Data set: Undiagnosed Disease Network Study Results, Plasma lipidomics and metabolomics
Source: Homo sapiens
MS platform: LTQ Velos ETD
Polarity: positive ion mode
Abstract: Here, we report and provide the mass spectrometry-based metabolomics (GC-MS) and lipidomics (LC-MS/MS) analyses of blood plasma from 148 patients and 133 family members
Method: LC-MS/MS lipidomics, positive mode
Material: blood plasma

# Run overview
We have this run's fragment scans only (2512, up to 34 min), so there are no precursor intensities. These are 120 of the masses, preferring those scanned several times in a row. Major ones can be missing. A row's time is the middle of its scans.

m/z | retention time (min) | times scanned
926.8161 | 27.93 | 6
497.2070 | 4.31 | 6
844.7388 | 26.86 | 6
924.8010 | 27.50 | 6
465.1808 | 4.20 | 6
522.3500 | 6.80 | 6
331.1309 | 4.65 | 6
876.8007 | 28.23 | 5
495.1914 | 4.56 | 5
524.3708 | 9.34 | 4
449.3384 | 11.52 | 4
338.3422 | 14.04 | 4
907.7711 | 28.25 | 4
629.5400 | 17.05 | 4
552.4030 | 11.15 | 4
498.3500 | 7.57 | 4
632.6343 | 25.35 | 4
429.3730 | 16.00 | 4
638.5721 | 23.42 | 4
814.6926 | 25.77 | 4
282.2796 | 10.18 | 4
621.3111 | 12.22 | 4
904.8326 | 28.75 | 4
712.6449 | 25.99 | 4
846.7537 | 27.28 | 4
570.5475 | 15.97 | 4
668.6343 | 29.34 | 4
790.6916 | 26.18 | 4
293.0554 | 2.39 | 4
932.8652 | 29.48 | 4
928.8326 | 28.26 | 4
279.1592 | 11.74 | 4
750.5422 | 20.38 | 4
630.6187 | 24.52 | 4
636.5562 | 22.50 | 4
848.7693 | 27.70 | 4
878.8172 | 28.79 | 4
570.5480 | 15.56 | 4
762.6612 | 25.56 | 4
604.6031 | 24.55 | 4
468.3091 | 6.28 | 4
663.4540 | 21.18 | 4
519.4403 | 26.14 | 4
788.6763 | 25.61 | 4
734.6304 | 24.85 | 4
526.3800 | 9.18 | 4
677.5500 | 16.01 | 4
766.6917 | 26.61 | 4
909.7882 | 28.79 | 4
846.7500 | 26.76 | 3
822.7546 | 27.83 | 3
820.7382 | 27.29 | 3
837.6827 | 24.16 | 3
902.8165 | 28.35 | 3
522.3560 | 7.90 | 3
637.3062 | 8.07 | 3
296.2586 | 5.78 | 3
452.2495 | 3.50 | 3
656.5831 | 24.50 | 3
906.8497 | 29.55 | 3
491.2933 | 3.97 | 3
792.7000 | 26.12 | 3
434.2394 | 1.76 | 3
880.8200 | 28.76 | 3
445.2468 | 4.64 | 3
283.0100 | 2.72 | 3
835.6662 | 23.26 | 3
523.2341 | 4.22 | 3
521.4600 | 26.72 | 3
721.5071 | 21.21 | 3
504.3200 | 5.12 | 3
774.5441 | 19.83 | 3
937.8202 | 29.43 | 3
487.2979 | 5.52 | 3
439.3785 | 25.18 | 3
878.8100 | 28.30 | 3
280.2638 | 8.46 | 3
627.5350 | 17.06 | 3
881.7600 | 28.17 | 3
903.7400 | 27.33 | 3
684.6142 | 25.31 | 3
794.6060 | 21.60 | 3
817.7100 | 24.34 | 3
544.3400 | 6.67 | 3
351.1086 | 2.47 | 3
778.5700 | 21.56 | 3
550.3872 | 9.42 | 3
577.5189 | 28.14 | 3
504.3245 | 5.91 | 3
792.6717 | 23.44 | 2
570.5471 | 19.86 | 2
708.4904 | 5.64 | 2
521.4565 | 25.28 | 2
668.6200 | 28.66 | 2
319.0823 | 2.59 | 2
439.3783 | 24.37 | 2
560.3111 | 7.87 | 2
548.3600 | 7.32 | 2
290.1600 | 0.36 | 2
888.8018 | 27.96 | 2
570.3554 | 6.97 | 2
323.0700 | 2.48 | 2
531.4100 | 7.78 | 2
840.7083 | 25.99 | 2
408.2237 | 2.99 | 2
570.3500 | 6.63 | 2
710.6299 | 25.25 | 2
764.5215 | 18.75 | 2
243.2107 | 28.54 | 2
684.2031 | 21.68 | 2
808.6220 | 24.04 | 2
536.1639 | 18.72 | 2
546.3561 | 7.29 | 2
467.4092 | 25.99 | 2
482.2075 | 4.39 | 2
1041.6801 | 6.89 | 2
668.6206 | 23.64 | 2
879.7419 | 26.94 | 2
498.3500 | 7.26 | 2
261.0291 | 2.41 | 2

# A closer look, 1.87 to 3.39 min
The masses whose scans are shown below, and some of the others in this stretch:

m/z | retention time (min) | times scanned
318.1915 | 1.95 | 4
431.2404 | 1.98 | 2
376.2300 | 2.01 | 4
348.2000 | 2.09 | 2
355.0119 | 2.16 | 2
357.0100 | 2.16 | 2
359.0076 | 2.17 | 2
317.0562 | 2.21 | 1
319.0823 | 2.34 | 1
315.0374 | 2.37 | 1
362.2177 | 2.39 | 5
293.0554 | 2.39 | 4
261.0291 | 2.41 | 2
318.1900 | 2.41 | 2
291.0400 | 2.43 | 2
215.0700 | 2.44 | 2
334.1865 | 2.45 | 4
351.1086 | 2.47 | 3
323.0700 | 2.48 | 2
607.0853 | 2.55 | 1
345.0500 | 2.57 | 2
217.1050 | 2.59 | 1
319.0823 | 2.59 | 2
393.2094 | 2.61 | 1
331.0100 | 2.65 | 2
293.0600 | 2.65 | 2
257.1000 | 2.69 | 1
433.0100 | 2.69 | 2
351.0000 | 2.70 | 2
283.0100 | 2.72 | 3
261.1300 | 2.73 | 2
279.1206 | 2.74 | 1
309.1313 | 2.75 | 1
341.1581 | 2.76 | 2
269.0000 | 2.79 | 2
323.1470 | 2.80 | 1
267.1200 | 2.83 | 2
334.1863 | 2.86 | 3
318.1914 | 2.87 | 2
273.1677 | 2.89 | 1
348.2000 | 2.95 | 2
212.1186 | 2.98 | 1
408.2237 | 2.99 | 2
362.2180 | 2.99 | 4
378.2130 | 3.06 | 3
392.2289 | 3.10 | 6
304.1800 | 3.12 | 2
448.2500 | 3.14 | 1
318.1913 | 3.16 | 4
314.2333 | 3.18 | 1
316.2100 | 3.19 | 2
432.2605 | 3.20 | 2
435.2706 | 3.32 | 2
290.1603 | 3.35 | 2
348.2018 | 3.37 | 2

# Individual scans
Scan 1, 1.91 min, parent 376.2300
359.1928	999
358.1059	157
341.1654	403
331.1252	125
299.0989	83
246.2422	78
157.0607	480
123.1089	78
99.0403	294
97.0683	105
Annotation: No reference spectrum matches. Formula: undetermined. Fragments with one fitting formula: 157.0607 C6H9N2O3+.

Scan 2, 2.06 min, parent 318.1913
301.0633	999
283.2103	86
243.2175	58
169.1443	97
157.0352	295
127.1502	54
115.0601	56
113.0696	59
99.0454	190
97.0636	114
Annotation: Composition C15H28NO6+; not identified further. This scan alone may not settle the call. Some main peaks are unassigned, so the spectrum may be mixed.

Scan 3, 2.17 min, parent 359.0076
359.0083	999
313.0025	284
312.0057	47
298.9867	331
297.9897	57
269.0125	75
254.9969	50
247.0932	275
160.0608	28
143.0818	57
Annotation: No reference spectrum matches. Formula: undetermined. Neutral losses: CH2O2 to 313.0025, C2H4O2 to 298.9867. Fragments with one fitting formula: 143.0818 C6H11N2O2+.

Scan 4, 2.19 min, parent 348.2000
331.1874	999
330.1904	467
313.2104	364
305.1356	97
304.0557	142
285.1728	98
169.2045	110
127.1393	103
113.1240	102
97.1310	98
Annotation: Ion formula probably C16H30NO7+. This scan alone may not settle the call. Some main peaks are unassigned, so the spectrum may be mixed.

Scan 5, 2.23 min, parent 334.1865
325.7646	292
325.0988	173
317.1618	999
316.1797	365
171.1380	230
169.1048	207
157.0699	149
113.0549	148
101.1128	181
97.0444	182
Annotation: Ion formula probably C15H28NO7+. This scan alone may not settle the call.

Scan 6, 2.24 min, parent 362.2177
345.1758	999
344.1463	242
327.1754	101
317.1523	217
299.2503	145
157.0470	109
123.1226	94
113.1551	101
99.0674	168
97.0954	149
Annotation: Composition C17H32NO7+; not identified further. This scan alone may not settle the call.

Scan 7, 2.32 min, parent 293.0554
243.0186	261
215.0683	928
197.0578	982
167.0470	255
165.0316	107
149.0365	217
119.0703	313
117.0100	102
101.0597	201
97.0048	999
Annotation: Likely inorganic or metal-containing ion. This scan alone may not settle the call. (p = 0.78)

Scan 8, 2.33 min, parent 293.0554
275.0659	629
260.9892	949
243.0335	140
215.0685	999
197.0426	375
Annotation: Likely inorganic or metal-containing ion. This scan alone may not settle the call. (p = 0.78)

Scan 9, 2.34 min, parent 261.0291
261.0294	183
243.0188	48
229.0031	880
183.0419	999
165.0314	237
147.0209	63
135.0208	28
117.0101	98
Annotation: Likely metal adduct ion. (p = 0.72)

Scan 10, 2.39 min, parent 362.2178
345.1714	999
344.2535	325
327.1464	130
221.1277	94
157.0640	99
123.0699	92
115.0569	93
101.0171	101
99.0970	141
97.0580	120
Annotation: Composition C17H32NO7+; not identified further. This scan alone may not settle the call. Some main peaks are unassigned, so the spectrum may be mixed.

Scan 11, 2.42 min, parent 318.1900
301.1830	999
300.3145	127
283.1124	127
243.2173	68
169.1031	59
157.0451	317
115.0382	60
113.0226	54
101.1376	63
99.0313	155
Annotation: Composition C15H28NO6+; not identified further. This scan alone may not settle the call. Some main peaks are unassigned, so the spectrum may be mixed.

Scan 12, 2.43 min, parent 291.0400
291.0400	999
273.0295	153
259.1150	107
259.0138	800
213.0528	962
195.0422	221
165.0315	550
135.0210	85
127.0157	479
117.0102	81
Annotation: Likely metal adduct ion. (p = 0.50)

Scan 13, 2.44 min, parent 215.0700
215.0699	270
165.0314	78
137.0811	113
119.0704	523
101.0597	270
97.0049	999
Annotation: Ion formula probably C13H11O3+. Possibly formed in the source. Some main peaks are unassigned, so the spectrum may be mixed.

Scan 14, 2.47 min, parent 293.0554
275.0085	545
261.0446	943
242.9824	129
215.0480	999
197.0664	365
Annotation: Likely inorganic or metal-containing ion. This scan alone may not settle the call. (p = 0.78)

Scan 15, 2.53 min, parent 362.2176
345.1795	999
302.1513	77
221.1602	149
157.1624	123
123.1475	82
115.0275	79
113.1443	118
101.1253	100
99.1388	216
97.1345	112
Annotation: Composition C17H32NO7+; not identified further. This scan alone may not settle the call.

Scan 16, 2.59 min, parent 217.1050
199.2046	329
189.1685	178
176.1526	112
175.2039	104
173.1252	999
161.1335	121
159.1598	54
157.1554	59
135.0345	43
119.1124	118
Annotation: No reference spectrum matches. Formula: undetermined.

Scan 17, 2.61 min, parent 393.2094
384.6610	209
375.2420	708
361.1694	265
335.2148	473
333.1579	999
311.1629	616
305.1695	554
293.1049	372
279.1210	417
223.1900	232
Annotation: Composition C16H34NaO9+; not identified further. This ion alone may not settle the call.

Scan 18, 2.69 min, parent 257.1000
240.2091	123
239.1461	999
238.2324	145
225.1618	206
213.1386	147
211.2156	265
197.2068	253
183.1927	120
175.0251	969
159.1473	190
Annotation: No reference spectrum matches. Formula: undetermined.

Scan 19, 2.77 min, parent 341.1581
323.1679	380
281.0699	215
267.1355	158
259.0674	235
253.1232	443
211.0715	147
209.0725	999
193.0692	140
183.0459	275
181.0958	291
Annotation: Ion formula probably C15H26NaO7+. This scan alone may not settle the call. Some main peaks are unassigned, so the spectrum may be mixed.

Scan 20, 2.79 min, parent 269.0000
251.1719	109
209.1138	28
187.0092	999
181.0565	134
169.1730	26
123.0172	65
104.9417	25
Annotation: Reads as salt cluster ion (C6H9O6Na4+). This scan alone may not settle the call. (p = 0.90)

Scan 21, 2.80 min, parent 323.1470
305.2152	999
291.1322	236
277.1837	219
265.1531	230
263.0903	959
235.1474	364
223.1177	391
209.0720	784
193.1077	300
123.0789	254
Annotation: Ion formula probably C15H24NaO6+. This scan alone may not settle the call.

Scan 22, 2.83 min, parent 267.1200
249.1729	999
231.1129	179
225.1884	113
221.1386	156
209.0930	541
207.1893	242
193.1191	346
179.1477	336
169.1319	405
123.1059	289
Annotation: Composition C12H20NaO5+; not identified further. This scan alone may not settle the call. Some main peaks are unassigned, so the spectrum may be mixed.

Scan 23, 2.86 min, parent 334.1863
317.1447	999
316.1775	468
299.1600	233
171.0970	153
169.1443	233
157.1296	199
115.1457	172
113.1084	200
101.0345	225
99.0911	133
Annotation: Ion formula probably C15H28NO7+. This scan alone may not settle the call.

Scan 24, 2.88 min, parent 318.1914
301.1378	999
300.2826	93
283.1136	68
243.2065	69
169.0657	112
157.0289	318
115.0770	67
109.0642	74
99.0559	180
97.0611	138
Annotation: Composition C15H28NO6+; not identified further. This scan alone may not settle the call. Some main peaks are unassigned, so the spectrum may be mixed.

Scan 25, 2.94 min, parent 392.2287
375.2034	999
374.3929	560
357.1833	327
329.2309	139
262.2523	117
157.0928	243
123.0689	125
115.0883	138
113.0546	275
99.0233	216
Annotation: Ion formula probably C19H30N5O4+. This scan alone may not settle the call.

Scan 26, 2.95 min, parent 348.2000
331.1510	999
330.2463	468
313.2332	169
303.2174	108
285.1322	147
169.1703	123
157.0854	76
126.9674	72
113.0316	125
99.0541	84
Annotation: Ion formula probably C16H30NO7+. This scan alone may not settle the call. Some main peaks are unassigned, so the spectrum may be mixed.

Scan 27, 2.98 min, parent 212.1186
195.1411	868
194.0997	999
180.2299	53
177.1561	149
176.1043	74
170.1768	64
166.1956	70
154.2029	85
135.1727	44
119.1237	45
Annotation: Ion formula probably C13H14N3+. This scan alone may not settle the call. Some main peaks are unassigned, so the spectrum may be mixed.

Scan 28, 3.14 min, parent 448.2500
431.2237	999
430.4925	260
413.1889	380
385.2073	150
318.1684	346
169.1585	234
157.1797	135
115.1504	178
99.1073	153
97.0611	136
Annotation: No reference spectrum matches. Formula: undetermined. Neutral losses: NH3 to 431.2237.

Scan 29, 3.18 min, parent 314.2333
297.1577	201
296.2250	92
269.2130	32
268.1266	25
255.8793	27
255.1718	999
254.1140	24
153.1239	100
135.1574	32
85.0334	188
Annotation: Ion formula probably C17H32NO4+. This scan alone may not settle the call. Some main peaks are unassigned, so the spectrum may be mixed.

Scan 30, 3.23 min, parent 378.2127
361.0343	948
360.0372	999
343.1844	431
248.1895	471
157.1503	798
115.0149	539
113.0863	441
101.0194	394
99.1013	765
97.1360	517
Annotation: Ion formula probably C17H32NO8+. This scan alone may not settle the call. Some main peaks are unassigned, so the spectrum may be mixed.

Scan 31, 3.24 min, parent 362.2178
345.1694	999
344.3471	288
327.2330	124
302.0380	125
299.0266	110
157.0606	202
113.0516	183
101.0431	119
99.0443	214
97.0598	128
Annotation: Composition C17H32NO7+; not identified further. This scan alone may not settle the call. Some main peaks are unassigned, so the spectrum may be mixed.

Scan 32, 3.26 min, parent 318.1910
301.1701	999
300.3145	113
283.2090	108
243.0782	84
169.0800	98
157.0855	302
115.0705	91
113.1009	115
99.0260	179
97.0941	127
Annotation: Composition C15H28NO6+; not identified further. This scan alone may not settle the call. Some main peaks are unassigned, so the spectrum may be mixed.

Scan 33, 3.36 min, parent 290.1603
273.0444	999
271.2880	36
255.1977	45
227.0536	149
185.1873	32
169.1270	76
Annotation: Composition C13H24NO6+; not identified further. This scan alone may not settle the call. Some main peaks are unassigned, so the spectrum may be mixed.

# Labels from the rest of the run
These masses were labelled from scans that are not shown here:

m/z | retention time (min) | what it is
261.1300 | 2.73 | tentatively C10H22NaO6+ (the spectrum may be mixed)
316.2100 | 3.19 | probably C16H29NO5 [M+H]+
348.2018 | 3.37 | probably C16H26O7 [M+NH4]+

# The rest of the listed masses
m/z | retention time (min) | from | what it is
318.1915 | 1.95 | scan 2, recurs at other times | probably C15H28NO6+ (the spectrum may be mixed) (perhaps background, or a peak's tail)
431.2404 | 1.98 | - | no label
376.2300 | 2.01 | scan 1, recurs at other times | no label (perhaps background, or a peak's tail)
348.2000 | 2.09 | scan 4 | tentatively C16H30NO7+ (the spectrum may be mixed)
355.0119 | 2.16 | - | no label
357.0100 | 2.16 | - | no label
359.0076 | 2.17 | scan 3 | no label
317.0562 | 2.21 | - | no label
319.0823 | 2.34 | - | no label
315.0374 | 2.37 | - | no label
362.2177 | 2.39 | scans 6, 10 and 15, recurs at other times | probably C17H32NO7+ (perhaps background, or a peak's tail)
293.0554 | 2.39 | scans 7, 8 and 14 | probably an inorganic or metal-containing ion
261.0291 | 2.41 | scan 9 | probably a metal adduct ion
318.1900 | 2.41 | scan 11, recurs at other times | probably C15H28NO6+ (the spectrum may be mixed) (perhaps background, or a peak's tail)
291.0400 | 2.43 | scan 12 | probably a metal adduct ion
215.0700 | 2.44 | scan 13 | tentatively C13H11O3+ (the spectrum may be mixed)
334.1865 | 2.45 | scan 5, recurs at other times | tentatively C15H28NO7+ (perhaps background, or a peak's tail)
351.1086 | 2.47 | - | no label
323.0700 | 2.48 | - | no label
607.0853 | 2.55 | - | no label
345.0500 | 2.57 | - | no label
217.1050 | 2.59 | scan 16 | no label
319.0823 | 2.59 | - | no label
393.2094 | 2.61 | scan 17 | probably C16H34NaO9+
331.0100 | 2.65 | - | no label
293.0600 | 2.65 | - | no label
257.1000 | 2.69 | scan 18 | no label
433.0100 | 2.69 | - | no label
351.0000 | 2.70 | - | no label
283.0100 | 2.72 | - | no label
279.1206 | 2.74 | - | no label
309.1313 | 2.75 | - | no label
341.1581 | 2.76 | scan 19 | tentatively C15H26NaO7+ (the spectrum may be mixed)
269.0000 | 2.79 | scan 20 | probably a salt cluster ion
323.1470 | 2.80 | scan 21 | tentatively C15H24NaO6+
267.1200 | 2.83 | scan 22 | probably C12H20NaO5+ (the spectrum may be mixed)
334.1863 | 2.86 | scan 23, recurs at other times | tentatively C15H28NO7+ (perhaps background, or a peak's tail)
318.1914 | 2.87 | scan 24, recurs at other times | probably C15H28NO6+ (the spectrum may be mixed) (perhaps background, or a peak's tail)
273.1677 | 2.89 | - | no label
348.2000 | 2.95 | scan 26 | tentatively C16H30NO7+ (the spectrum may be mixed)
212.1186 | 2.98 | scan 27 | tentatively C13H14N3+ (the spectrum may be mixed)
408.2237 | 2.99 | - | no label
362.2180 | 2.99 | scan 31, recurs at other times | probably C17H32NO7+ (the spectrum may be mixed) (perhaps background, or a peak's tail)
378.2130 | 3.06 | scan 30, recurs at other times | tentatively C17H32NO8+ (the spectrum may be mixed) (perhaps background, or a peak's tail)
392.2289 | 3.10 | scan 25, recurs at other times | tentatively C19H30N5O4+ (perhaps background, or a peak's tail)
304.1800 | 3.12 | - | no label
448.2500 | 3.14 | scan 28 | no label
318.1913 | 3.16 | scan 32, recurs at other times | probably C15H28NO6+ (the spectrum may be mixed) (perhaps background, or a peak's tail)
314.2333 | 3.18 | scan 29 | tentatively C17H32NO4+ (the spectrum may be mixed)
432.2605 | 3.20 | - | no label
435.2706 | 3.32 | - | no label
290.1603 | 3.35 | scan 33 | probably C13H24NO6+ (the spectrum may be mixed)